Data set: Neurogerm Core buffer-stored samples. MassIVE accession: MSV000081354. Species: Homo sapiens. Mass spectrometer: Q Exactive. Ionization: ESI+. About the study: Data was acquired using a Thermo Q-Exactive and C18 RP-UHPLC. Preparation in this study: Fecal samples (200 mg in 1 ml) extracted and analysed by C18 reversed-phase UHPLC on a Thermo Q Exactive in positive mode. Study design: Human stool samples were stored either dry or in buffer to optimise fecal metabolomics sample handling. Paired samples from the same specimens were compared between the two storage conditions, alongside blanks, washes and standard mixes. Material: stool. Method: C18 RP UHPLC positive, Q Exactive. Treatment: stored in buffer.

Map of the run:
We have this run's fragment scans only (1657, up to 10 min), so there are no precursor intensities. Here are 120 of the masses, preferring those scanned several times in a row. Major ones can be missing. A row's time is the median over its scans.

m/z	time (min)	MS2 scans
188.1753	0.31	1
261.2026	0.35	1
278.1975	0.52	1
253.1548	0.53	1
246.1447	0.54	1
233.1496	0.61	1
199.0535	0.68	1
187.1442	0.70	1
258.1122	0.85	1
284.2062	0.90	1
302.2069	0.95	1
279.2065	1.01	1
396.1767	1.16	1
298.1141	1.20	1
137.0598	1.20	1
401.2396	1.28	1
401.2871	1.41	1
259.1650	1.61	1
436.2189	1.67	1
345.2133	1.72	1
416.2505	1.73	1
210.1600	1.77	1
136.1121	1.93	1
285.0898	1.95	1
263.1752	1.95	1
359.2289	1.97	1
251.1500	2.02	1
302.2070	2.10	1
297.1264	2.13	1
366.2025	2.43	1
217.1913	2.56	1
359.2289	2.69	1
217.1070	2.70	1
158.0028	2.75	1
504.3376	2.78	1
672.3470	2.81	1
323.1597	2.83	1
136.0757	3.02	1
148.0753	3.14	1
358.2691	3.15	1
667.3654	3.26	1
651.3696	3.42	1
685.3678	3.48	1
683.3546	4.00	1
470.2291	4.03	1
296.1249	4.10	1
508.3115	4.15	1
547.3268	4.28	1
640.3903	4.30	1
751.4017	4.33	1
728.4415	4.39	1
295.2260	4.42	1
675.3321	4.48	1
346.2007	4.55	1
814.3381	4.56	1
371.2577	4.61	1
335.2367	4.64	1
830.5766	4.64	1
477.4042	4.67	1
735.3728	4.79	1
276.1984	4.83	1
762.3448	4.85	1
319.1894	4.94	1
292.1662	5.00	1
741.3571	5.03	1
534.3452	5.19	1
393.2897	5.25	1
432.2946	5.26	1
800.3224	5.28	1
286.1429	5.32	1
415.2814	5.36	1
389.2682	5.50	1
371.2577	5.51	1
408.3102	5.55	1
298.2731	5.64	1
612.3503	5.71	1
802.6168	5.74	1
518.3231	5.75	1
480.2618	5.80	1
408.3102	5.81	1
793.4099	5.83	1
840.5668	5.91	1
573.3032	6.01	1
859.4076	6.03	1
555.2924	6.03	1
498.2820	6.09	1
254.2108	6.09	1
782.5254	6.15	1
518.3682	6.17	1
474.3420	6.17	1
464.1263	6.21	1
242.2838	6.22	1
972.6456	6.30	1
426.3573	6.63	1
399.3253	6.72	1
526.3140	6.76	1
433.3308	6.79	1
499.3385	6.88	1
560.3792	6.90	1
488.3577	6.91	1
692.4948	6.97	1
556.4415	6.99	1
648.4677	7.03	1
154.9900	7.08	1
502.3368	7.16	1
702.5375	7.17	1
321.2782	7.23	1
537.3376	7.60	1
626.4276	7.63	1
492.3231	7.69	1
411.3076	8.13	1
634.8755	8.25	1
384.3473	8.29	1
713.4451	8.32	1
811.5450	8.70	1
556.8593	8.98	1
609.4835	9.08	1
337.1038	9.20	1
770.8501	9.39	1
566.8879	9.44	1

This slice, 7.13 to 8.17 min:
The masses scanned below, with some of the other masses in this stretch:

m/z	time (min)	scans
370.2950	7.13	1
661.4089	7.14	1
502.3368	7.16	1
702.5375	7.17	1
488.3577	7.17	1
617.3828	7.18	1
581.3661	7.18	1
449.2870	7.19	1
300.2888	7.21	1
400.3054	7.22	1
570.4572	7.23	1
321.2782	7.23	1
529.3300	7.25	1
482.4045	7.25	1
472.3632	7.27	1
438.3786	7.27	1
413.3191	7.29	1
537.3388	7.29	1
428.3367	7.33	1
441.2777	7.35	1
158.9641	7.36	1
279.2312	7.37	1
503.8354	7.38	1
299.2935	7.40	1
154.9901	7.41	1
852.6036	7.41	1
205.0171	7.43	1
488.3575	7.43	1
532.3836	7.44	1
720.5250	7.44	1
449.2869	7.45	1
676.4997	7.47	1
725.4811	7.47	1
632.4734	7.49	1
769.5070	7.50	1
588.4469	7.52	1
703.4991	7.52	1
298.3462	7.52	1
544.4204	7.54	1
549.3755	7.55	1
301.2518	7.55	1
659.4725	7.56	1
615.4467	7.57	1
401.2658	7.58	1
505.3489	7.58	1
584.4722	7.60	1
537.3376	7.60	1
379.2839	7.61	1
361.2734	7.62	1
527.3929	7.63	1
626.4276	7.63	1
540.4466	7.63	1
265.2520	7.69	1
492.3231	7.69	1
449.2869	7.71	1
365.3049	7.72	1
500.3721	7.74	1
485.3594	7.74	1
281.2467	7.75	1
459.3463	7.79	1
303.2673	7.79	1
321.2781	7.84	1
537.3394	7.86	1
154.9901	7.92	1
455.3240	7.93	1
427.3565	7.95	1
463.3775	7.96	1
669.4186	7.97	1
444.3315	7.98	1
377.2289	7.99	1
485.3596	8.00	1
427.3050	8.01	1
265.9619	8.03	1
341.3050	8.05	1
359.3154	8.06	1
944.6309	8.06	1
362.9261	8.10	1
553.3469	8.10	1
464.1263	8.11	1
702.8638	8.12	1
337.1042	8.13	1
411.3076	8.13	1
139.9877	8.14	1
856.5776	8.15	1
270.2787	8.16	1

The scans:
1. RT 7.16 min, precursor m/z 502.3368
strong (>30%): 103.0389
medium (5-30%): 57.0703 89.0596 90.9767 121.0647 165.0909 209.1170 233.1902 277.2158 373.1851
[M+NH4]+ of C26H44O8; best candidate, uncertain: CC(C)(C)CC(C)(C)c1ccc(OCCOCCOCCOCCOCCOCC(=O)O)cc1. (p = 0.65). Likely class: Benzene and substituted derivatives.
Peak formulas, by exact mass:
- 373.1851 C18H29O8+ loss of C8H19N
- 277.2158 C18H29O2+
- 233.1902 C16H25O+
- 209.1170 C12H17O3+
- 165.0909 C10H13O2+
- 121.0647 C8H9O+
- 103.0389 C4H7O3+
- 89.0596 C4H9O2+
- 57.0703 C4H9+
Chance of each structure for C26H44O8 [M+NH4]+:
- CC(C)(C)CC(C)(C)c1ccc(OCCOCCOCCOCCOCCOCC(=O)O)cc1 (65%)
- CCCCCC(C)(C)c1ccc(OCCOCCOCCOCCOCCOCC(=O)O)cc1 (5%)
- CCCCCCCCc1ccc(OCCOCCOCCOCCOCCOCC(=O)O)cc1 (4%)
- not listed (26%)

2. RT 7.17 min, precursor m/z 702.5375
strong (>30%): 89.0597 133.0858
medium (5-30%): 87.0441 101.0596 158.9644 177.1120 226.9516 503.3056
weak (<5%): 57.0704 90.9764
[M+NH4]+ of C35H72O12; a weak lead is CCCCCCCCCCCCCOCCOCCOCCOCCOCCOCCOCCOCCOCCOCCOCCO or something close to it. (p = 0.59). Likely class: Organooxygen compounds.
Peak formulas, by exact mass:
- 503.3056 C22H47O12+ loss of C13H29N
- 177.1120 C8H17O4+
- 133.0858 C6H13O3+
- 101.0596 C5H9O2+
- 89.0597 C4H9O2+
- 87.0441 C4H7O2+
- 57.0704 C4H9+

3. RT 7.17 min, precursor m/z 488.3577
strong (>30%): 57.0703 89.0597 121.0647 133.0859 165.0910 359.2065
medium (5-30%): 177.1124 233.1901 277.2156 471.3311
Likely CC(C)(C)CC(C)(C)c1ccc(OCCOCCOCCOCCOCCOCCO)cc1 (C26H46O7, [M+NH4]+). (p = 0.78). Likely class: Benzene and substituted derivatives.
Peak formulas, by exact mass:
- 471.3311 C26H47O7+ loss of NH3
- 359.2065 C18H31O7+ (*c1ccc(OCCOCCOCCOCCOCCOCCO)cc1)
- 233.1901 C16H25O+ (*CCOc1ccc(C(C)(C)CC(C)(C)C)cc1)
- 165.0910 C10H13O2+
- 121.0647 C8H9O+
- 57.0703 C4H9+ (*C(C)(C)C)
Chance of each structure for C26H46O7 [M+NH4]+:
- CC(C)(C)CC(C)(C)c1ccc(OCCOCCOCCOCCOCCOCCO)cc1 (78%)
- not listed (22%)

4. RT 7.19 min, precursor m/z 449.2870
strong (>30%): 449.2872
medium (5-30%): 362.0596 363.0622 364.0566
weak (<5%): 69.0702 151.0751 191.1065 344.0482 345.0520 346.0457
Composition C24H42NaO6+; not identified further. Another ion of the same compound would help confirm this.

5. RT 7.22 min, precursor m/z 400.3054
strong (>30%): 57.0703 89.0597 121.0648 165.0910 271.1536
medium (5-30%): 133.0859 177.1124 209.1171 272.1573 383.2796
Likely Triton X-45(n=4), CC(C)(C)CC(C)(C)c1ccc(OCCOCCOCCOCCO)cc1 (C22H38O5, [M+NH4]+). (p = 0.80). Likely class: Benzene and substituted derivatives.
Peak formulas, by exact mass:
- 383.2796 C22H39O5+ loss of NH3
- 271.1536 C14H23O5+ (*c1ccc(OCCOCCOCCOCCO)cc1)
- 209.1171 C12H17O3+
- 165.0910 C10H13O2+
- 121.0648 C8H9O+
- 57.0703 C4H9+ (*C(C)(C)C)
Chance of each structure for C22H38O5 [M+NH4]+:
- Triton X-45(n=4), CC(C)(C)CC(C)(C)c1ccc(OCCOCCOCCOCCO)cc1 (80%)
- not listed (20%)

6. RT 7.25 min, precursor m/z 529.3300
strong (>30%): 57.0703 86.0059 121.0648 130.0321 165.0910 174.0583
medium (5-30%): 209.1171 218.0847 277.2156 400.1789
Ranked ion formulas (unconfirmed): C27H49N2O6S+, score 0.66. The first would be C27H45NO6S as [M+NH4]+. Under C27H49N2O6S+: fragments: 400.1789 C19H30NO6S+, 277.2156 C18H29O2+, 218.0847 C9H16NO3S+, 209.1171 C12H17O3+, 174.0583 C7H12NO2S+, 165.0910 C10H13O2+, 130.0321 C5H8NOS+, 121.0648 C8H9O+, 86.0059 C3H4NS+, 57.0703 C4H9+.

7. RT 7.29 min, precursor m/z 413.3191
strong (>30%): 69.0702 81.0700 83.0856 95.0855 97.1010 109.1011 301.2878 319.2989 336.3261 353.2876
Low-mass fragments fit 109.1011 C8H13+, 97.1010 C7H13+, 95.0855 C7H11+, 83.0856 C6H11+, 81.0700 C6H9+, 69.0702 C5H9+. Ranked ion formulas (unconfirmed): C23H45N2O2S+, score 0.19.

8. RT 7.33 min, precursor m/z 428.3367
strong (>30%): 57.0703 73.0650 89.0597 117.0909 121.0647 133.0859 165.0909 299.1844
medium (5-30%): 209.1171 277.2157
Likely CCOCCOCCOCCOCCOc1ccc(C(C)(C)CC(C)(C)C)cc1 (C24H42O5, [M+NH4]+). (p = 0.74). Likely class: Benzene and substituted derivatives.
Peak formulas, by exact mass:
- 299.1844 C16H27O5+ (*c1ccc(OCCOCCOCCOCCOCC)cc1)
- 209.1171 C12H17O3+
- 165.0909 C10H13O2+
- 121.0647 C8H9O+
- 117.0909 C6H13O2+ (*CCOCCOCC)
- 73.0650 C4H9O+ (*CCOCC)
- 57.0703 C4H9+ (*C(C)(C)C)
Chance of each structure for C24H42O5 [M+NH4]+:
- CCOCCOCCOCCOCCOc1ccc(C(C)(C)CC(C)(C)C)cc1 (74%)
- not listed (26%)

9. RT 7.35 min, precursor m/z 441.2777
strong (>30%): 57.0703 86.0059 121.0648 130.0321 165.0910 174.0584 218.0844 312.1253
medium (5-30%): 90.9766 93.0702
Low-mass fragments fit 121.0648 C8H9O+, 93.0702 C7H9+, 57.0703 C4H9+. Ranked ion formulas (unconfirmed): C23H41N2O4S+, score 0.36.

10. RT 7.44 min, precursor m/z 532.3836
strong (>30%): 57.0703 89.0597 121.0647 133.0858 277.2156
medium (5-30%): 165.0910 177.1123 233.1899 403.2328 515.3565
Likely CC(C)(C)CC(C)(C)c1ccc(OCCOCCOCCOCCOCCOCCOCCO)cc1 (C28H50O8, [M+NH4]+). (p = 0.77). Likely class: Benzene and substituted derivatives.
Peak formulas, by exact mass:
- 515.3565 C28H51O8+ loss of NH3
- 403.2328 C20H35O8+ (*c1ccc(OCCOCCOCCOCCOCCOCCOCCO)cc1)
- 277.2156 C18H29O2+ (*CCOCCOc1ccc(C(C)(C)CC(C)(C)C)cc1)
- 233.1899 C16H25O+ (*CCOc1ccc(C(C)(C)CC(C)(C)C)cc1)
- 165.0910 C10H13O2+
- 121.0647 C8H9O+
- 57.0703 C4H9+ (*C(C)(C)C)
Chance of each structure for C28H50O8 [M+NH4]+:
- CC(C)(C)CC(C)(C)c1ccc(OCCOCCOCCOCCOCCOCCOCCO)cc1 (77%)
- not listed (23%)

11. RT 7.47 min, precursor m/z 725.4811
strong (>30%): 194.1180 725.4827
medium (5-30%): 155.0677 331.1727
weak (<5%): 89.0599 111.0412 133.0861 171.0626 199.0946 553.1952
Low-mass fragments fit 133.0861 C6H13O3+, 89.0599 C4H9O2+.

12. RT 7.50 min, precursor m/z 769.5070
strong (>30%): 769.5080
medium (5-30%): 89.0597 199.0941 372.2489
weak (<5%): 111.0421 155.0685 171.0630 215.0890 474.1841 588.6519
C40H74NaO12+; most likely C40H74O12 as [M+Na]+. No structure assigned. Another ion of the same compound would help confirm this. (p = 0.75).
Peak formulas, by exact mass:
- 769.5080 C40H74NaO12+ precursor
- 215.0890 C8H16NaO5+
- 199.0941 C8H16NaO4+
- 171.0630 C6H12NaO4+
- 155.0685 C6H12NaO3+
- 111.0421 C4H8NaO2+
- 89.0597 C4H9O2+

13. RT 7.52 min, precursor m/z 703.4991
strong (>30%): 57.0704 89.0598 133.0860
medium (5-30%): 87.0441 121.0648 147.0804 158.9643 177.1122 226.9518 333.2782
Ion formula probably C38H71O11+. (p = 0.55). Likely class: Phenol ethers.
Peak formulas, by exact mass:
- 333.2782 C22H37O2+
- 147.0804 C10H11O+
- 121.0648 C8H9O+
- 87.0441 C4H7O2+
- 57.0704 C4H9+

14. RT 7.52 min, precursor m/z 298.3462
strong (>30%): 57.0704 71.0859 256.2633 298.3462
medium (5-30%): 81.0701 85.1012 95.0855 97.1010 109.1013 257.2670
Ion formula probably C20H44N+. This spectrum alone may not be enough to confirm it.

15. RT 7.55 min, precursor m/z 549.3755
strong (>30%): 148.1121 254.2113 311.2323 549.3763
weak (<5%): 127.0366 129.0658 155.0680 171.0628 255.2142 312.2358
Composition C30H54NaO7+; not identified further. Another ion of the same compound would help confirm this.

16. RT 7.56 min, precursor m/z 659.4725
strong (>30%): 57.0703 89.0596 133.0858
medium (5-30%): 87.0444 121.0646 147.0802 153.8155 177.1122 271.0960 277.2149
Ion formula probably C36H67O10+. Another ion of the same compound would help confirm this. (p = 0.66).
Peak formulas, by exact mass:
- 277.2149 C18H29O2+
- 271.0960 C16H15O4+
- 147.0802 C10H11O+
- 121.0646 C8H9O+
- 87.0444 C4H7O2+
- 57.0703 C4H9+

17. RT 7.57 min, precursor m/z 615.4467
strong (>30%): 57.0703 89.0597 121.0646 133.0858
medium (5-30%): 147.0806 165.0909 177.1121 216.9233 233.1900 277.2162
Ion formula probably C34H63O9+. Another ion of the same compound would help confirm this. (p = 0.52).
Peak formulas, by exact mass:
- 277.2162 C18H29O2+
- 233.1900 C16H25O+
- 165.0909 C10H13O2+
- 147.0806 C10H11O+
- 121.0646 C8H9O+
- 57.0703 C4H9+

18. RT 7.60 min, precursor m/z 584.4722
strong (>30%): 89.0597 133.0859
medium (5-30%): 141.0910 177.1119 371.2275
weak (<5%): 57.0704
[M+NH4]+ of C30H62O9; a weak lead is CCCCCCCCCCCCCCOCCOCCOCCOCCOCCOCCOCCOCCO or something close to it. (p = 0.60). Likely class: Organooxygen compounds.
Peak formulas, by exact mass:
- 371.2275 C16H35O9+
- 177.1119 C8H17O4+
- 141.0910 C8H13O2+
- 133.0859 C6H13O3+
- 89.0597 C4H9O2+
- 57.0704 C4H9+

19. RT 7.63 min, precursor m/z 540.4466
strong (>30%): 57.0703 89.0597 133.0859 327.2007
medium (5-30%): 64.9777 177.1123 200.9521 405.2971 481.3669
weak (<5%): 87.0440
[M+NH4]+ of C28H58O8; a weak lead is CCCCCCCCCCCCCCOCCOCCOCCOCCOCCOCCOCCO or something close to it. (p = 0.52). Likely class: Organooxygen compounds.
Peak formulas, by exact mass:
- 327.2007 C14H31O8+
- 87.0440 C4H7O2+
- 57.0703 C4H9+
Chance of each structure for C28H58O8 [M+NH4]+:
- CCCCCCCCCCCCCCOCCOCCOCCOCCOCCOCCOCCO (47%)
- not listed (53%)

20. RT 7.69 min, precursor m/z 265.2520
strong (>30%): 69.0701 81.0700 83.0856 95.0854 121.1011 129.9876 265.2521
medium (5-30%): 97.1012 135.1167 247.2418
Composition C18H33O+; not identified further. (p = 1.00). Likely class: Fatty Acyls.
Peak formulas, by exact mass:
- 265.2521 C18H33O+ precursor
- 247.2418 C18H31+ loss of H2O
- 135.1167 C10H15+ loss of C8H18O
- 121.1011 C9H13+ loss of C9H20O
- 97.1012 C7H13+ loss of C11H20O
- 95.0854 C7H11+ loss of C11H22O
- 83.0856 C6H11+ loss of C12H22O
- 81.0700 C6H9+ loss of C12H24O
- 69.0701 C5H9+ loss of C13H24O

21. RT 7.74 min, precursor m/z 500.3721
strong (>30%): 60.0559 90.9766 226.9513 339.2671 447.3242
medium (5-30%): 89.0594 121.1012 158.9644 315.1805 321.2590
Ion formula probably C31H50NO4+. (p = 0.87).
Peak formulas, by exact mass:
- 447.3242 C31H43O2+ loss of 2 H2O + NH3
- 339.2671 C24H35O+ loss of C7H15NO3
- 321.2590 C24H33+ loss of C7H17NO4
- 121.1012 C9H13+
Chance of each structure for C31H46O4 [M+NH4]+:
- C=C1C(=CC=C2CCCC3(C)C2CCC3C(C)CC2OC(=O)C(=C)C2CC(C)C)CC(O)CC1O (39%)
- C=C1C(=CC=C2CCCC3(C)C2CCC3C(C)CC2OC(=O)C(=C)C2CCCC)CC(O)CC1O (18%)
- C=C1C(=CC=C2CCCC3(C)C2CCC3C(C)CC2OC(=O)C(=C)C2CCC)CC(O)C(C)C1O (16%)
- not listed (27%)

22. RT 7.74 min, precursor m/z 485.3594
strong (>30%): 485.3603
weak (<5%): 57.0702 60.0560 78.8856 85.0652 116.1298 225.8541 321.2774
Ion formula probably C26H49N2O6+. Another ion of the same compound would help confirm this.

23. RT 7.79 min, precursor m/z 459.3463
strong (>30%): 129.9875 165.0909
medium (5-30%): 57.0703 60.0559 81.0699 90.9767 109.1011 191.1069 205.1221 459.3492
Ion formula probably C29H47O4+. (p = 0.87).
Peak formulas, by exact mass:
- 459.3492 C29H47O4+ precursor
- 205.1221 C13H17O2+
- 191.1069 C12H15O2+
- 165.0909 C10H13O2+
- 109.1011 C8H13+
- 81.0699 C6H9+
- 57.0703 C4H9+
Chance of each structure for C29H46O4 [M+H]+:
- Cc1c(C)c2c(c(C)c1OCCCCC(=O)O)CCC(C)(C=CCC(C)CCCC(C)C)O2 (8%)
- CCCC(Oc1c(C)c(C)c2c(c1C)CCC(C)(C=CCC(C)CCCC(C)C)O2)C(=O)O (4%)
- CC(=CCCC1(C)CCc2c(C)c(O)c(C)c(C)c2O1)CCCC(C)CCCC(C)C(=O)O (in silico) (3%)
- not listed (85%)

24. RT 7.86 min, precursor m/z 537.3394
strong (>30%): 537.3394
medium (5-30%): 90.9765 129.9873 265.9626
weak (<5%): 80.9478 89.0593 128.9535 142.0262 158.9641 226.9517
Ion formula probably C28H50NaO8+. Another ion of the same compound would help confirm this.

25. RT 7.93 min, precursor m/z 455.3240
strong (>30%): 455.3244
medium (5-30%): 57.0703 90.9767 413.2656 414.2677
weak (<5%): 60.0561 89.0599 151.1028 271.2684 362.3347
Low-mass fragments fit 89.0599 C4H9O2+, 57.0703 C4H9+.

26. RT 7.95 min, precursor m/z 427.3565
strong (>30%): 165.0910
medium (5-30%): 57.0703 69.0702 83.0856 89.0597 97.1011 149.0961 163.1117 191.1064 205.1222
C29H47O2+; most likely C29H46O2 as [M+H]+. No structure assigned. (p = 0.84). Likely class: Prenol lipids.
Peak formulas, by exact mass:
- 205.1222 C13H17O2+
- 191.1064 C12H15O2+
- 165.0910 C10H13O2+
- 163.1117 C11H15O+
- 149.0961 C10H13O+
- 97.1011 C7H13+
- 83.0856 C6H11+
- 69.0702 C5H9+
- 57.0703 C4H9+
Chance of each structure for C29H46O2 [M+H]+:
- CC(C)=CCCC(C)=CCCC(C)CCCC1(C)CCc2c(C)c(O)c(C)c(C)c2O1 (49%)
- not listed (51%)

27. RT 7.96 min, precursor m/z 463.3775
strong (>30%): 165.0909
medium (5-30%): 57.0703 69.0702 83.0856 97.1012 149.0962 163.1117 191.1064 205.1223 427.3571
[M+H]+ of C29H50O4; a weak lead is Cc1c(C)c2c(c(C)c1O)CCC(C)(CCCC(C)CCCC(C)(O)CCCC(C)(C)O)O2 or something close to it. (p = 0.51). Likely class: Prenol lipids.
Peak formulas, by exact mass:
- 427.3571 C29H47O2+ loss of 2 H2O
- 205.1223 C13H17O2+
- 191.1064 C12H15O2+
- 165.0909 C10H13O2+
- 163.1117 C11H15O+
- 149.0962 C10H13O+
- 97.1012 C7H13+
- 83.0856 C6H11+
- 69.0702 C5H9+
- 57.0703 C4H9+
Chance of each structure for C29H50O4 [M+H]+:
- Cc1c(C)c2c(c(C)c1O)CCC(C)(CCCC(C)CCCC(C)(O)CCCC(C)(C)O)O2 (15%)
- Cc1c(C)c2c(c(C)c1O)CCC(C)(CCCC(C)CC(O)CC(C)CCCC(C)(C)O)O2 (5%)
- not listed (80%)

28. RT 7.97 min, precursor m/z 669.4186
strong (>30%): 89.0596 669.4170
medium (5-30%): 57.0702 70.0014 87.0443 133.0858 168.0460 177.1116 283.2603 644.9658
C34H62NaO11+; most likely C34H62O11 as [M+Na]+. No structure assigned. Another ion of the same compound would help confirm this. (p = 0.72).
Peak formulas, by exact mass:
- 669.4170 C34H62NaO11+ precursor
- 177.1116 C8H17O4+
- 133.0858 C6H13O3+
- 89.0596 C4H9O2+
- 87.0443 C4H7O2+
- 57.0702 C4H9+

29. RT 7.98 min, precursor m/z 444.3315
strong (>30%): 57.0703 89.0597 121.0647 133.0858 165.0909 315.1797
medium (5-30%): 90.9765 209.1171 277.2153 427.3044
Likely CC(C)(C)CC(C)(C)c1ccc(OCCOCCOCCOCCOCCO)cc1 (C24H42O6, [M+NH4]+). (p = 0.76). Likely class: Benzene and substituted derivatives.
Peak formulas, by exact mass:
- 427.3044 C24H43O6+ loss of NH3
- 315.1797 C16H27O6+ (*c1ccc(OCCOCCOCCOCCOCCO)cc1)
- 209.1171 C12H17O3+
- 165.0909 C10H13O2+
- 121.0647 C8H9O+
- 57.0703 C4H9+ (*C(C)(C)C)
Chance of each structure for C24H42O6 [M+NH4]+:
- CC(C)(C)CC(C)(C)c1ccc(OCCOCCOCCOCCOCCO)cc1 (76%)
- not listed (24%)

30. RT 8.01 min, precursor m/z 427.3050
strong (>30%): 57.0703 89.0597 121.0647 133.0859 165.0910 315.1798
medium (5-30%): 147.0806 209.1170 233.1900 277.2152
[M+H]+ of C24H42O6; best candidate, uncertain: CC(C)(C)CC(C)(C)c1ccc(OCCOCCOCCOCCOCCO)cc1. (p = 0.70). Likely class: Benzene and substituted derivatives.
Peak formulas, by exact mass:
- 315.1798 C16H27O6+ loss of C8H16
- 277.2152 C18H29O2+ loss of C6H14O4
- 233.1900 C16H25O+ loss of C8H18O5
- 209.1170 C12H17O3+
- 165.0910 C10H13O2+
- 147.0806 C10H11O+
- 121.0647 C8H9O+
- 57.0703 C4H9+
Chance of each structure for C24H42O6 [M+H]+:
- CC(C)(C)CC(C)(C)c1ccc(OCCOCCOCCOCCOCCO)cc1 (70%)
- not listed (30%)

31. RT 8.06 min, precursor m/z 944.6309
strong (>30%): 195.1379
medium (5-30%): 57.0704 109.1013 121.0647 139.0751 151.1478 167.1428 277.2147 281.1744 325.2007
Low-mass fragments fit 151.1478 C11H19+, 121.0647 C8H9O+, 109.1013 C8H13+, 57.0704 C4H9+.

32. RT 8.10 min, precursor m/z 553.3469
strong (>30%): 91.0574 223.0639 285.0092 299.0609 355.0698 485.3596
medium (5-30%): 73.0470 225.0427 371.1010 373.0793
Reads as siloxane background ion. (p = 0.95)

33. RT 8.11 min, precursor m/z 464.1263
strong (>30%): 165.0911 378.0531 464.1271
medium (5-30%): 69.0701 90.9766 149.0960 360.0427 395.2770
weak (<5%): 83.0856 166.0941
[M+H]+ of C23H23ClFNO6; a weak lead is COc1cc2c(cc1Cc1ccc(O)c(Cl)c1F)c(=O)c(C(=O)O)cn2C(CO)C(C)C or something close to it. (p = 0.51). Likely class: Quinolines and derivatives.
Peak formulas, by exact mass:
- 464.1271 C23H24ClFNO6+ precursor
- 378.0531 C18H14ClFNO5+ loss of C5H10O
- 360.0427 C18H12ClFNO4+ loss of C5H12O2
- 165.0911 C10H13O2+
- 149.0960 C10H13O+
- 83.0856 C6H11+
- 69.0701 C5H9+
Chance of each structure for C23H23ClFNO6 [M+H]+:
- COc1cc2c(cc1Cc1ccc(O)c(Cl)c1F)c(=O)c(C(=O)O)cn2C(CO)C(C)C (12%)
- COc1cc2c(cc1Cc1cc(O)cc(Cl)c1F)c(=O)c(C(=O)O)cn2C(CO)C(C)C (4%)
- COc1cc2c(cc1C(O)c1cccc(Cl)c1F)c(=O)c(C(=O)O)cn2C(CO)C(C)C (4%)
- COc1cc(Cc2cccc(Cl)c2F)c2c(c1)N(C(CO)C(C)C)C(=O)C(C(=O)O)C2=O (3%)
- not listed (77%)

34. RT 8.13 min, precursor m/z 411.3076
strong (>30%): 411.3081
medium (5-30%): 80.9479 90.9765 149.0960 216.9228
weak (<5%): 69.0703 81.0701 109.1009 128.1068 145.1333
Low-mass fragments fit 149.0960 C10H13O+, 109.1009 C8H13+, 69.0703 C5H9+.

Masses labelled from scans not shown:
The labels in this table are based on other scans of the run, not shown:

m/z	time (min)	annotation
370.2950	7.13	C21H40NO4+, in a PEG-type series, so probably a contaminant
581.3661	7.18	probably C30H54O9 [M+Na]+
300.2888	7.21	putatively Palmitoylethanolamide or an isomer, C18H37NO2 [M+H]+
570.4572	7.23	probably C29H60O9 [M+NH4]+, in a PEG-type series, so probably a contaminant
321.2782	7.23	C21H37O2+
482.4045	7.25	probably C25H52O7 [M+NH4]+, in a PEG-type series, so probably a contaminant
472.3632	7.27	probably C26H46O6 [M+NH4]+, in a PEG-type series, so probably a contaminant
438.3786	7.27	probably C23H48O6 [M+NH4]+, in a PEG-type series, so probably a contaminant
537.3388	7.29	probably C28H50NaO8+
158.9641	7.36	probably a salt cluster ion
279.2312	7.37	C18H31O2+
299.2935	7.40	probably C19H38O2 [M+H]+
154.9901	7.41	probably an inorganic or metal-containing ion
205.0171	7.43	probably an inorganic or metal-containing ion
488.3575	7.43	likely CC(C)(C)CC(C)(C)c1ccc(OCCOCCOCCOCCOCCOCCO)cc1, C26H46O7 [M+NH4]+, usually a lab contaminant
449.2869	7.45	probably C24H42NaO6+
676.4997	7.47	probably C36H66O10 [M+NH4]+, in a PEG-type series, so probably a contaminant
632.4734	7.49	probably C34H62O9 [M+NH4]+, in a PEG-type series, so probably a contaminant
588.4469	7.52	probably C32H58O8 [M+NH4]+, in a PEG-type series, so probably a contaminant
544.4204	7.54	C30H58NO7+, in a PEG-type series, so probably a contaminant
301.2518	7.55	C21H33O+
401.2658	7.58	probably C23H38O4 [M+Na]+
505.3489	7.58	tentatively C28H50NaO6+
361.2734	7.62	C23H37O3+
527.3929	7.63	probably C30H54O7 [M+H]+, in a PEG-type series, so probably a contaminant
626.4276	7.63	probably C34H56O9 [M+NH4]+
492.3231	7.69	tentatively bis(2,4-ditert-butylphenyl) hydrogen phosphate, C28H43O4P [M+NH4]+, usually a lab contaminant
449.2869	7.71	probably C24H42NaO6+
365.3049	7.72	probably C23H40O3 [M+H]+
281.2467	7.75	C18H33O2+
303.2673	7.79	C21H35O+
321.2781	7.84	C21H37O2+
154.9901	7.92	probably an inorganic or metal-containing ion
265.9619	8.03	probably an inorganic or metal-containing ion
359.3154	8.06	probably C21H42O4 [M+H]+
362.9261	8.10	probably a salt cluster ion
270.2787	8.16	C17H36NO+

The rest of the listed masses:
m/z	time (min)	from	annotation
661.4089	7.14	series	likely an ethoxylated polymer, in a series 44.026 Da apart in neutral mass
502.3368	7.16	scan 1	tentatively CC(C)(C)CC(C)(C)c1ccc(OCCOCCOCCOCCOCCOCC(=O)O)cc1, C26H44O8 [M+NH4]+, usually a lab contaminant
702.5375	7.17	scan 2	tentatively CCCCCCCCCCCCCOCCOCCOCCOCCOCCOCCOCCOCCOCCOCCOCCO or an isomer, C35H72O12 [M+NH4]+, usually a lab contaminant
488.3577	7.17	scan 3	likely CC(C)(C)CC(C)(C)c1ccc(OCCOCCOCCOCCOCCOCCO)cc1, C26H46O7 [M+NH4]+, usually a lab contaminant
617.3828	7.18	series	likely an ethoxylated polymer, in a series 44.026 Da apart in neutral mass
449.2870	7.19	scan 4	probably C24H42NaO6+
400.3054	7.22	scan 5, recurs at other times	likely Triton X-45(n=4), C22H38O5 [M+NH4]+, usually a lab contaminant (perhaps background, or a peak's tail)
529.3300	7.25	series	likely an ethoxylated polymer, in a series 44.026 Da apart in neutral mass
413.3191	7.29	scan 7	no label
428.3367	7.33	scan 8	likely CCOCCOCCOCCOCCOc1ccc(C(C)(C)CC(C)(C)C)cc1, C24H42O5 [M+NH4]+, usually a lab contaminant
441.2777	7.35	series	likely an ethoxylated polymer, in a series 44.026 Da apart in neutral mass
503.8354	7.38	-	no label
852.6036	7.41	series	likely an ethoxylated polymer, in a series 44.026 Da apart in neutral mass
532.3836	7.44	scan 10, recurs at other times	likely CC(C)(C)CC(C)(C)c1ccc(OCCOCCOCCOCCOCCOCCOCCO)cc1, C28H50O8 [M+NH4]+, usually a lab contaminant (perhaps background, or a peak's tail)
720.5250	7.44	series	likely an ethoxylated polymer, in a series 44.026 Da apart in neutral mass
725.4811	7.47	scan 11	no label
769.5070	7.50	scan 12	probably C40H74O12 [M+Na]+
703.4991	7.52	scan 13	tentatively C38H71O11+, in a PEG-type series, so probably a contaminant
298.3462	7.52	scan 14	tentatively C20H44N+
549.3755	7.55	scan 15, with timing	probably [M+Na]+ of the molecule that gives 527.3929 (C30H54O7), in a PEG-type series, so probably a contaminant
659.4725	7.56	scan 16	tentatively C36H67O10+, in a PEG-type series, so probably a contaminant
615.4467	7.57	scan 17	tentatively C34H63O9+, in a PEG-type series, so probably a contaminant
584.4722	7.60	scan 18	tentatively CCCCCCCCCCCCCCOCCOCCOCCOCCOCCOCCOCCOCCO or an isomer, C30H62O9 [M+NH4]+, usually a lab contaminant
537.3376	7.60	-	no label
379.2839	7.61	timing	probably [M+H]+ of the molecule that gives 401.2658 (C23H38O4)
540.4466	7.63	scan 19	tentatively CCCCCCCCCCCCCCOCCOCCOCCOCCOCCOCCOCCO or an isomer, C28H58O8 [M+NH4]+, usually a lab contaminant
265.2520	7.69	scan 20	C18H33O+
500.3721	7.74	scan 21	tentatively C31H50NO4+
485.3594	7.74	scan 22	tentatively C26H49N2O6+
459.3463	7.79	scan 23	tentatively C29H47O4+
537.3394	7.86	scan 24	tentatively C28H50NaO8+
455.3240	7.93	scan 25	no label
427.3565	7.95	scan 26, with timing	probably [M+H-2H2O]+ of the molecule that gives 463.3775 (C29H50O4)
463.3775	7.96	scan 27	tentatively Cc1c(C)c2c(c(C)c1O)CCC(C)(CCCC(C)CCCC(C)(O)CCCC(C)(C)O)O2 or an isomer, C29H50O4 [M+H]+
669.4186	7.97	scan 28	probably C34H62O11 [M+Na]+
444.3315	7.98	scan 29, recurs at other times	likely CC(C)(C)CC(C)(C)c1ccc(OCCOCCOCCOCCOCCO)cc1, C24H42O6 [M+NH4]+, usually a lab contaminant (perhaps background, or a peak's tail)
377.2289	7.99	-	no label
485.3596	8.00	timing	probably [M+Na]+ of the molecule that gives 463.3775 (C29H50O4)
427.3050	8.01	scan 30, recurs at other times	tentatively CC(C)(C)CC(C)(C)c1ccc(OCCOCCOCCOCCOCCO)cc1, C24H42O6 [M+H]+, usually a lab contaminant (perhaps background, or a peak's tail)
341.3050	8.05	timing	probably [M+H-H2O]+ of the molecule that gives 359.3154 (C21H42O4)
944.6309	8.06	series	likely an ethoxylated polymer, in a series 44.026 Da apart in neutral mass
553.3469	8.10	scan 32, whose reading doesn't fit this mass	no label
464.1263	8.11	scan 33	tentatively COc1cc2c(cc1Cc1ccc(O)c(Cl)c1F)c(=O)c(C(=O)O)cn2C(CO)C(C)C or an isomer, C23H23ClFNO6 [M+H]+
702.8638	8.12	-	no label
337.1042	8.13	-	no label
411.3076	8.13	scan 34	no label
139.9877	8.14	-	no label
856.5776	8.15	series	likely an ethoxylated polymer, in a series 44.026 Da apart in neutral mass

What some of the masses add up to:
- At 7.58 min, 2 masses probably come from one molecule, C23H38O4: 401.2658 [M+Na]+ and 379.2839 [M+H]+.
- At 7.63 min, 2 masses probably come from one molecule, C30H54O7, in a PEG-type series, so probably a contaminant: 527.3929 [M+H]+ and 549.3755 [M+Na]+.
- At 7.96 min, 3 masses probably come from one molecule, tentatively Cc1c(C)c2c(c(C)c1O)CCC(C)(CCCC(C)CCCC(C)(O)CCCC(C)(C)O)O2 or an isomer (C29H50O4): 463.3775 [M+H]+, 485.3596 [M+Na]+ and 427.3565 [M+H-2H2O]+.
- At 8.06 min, 2 masses probably come from one molecule, C21H42O4: 359.3154 [M+H]+ and 341.3050 [M+H-H2O]+.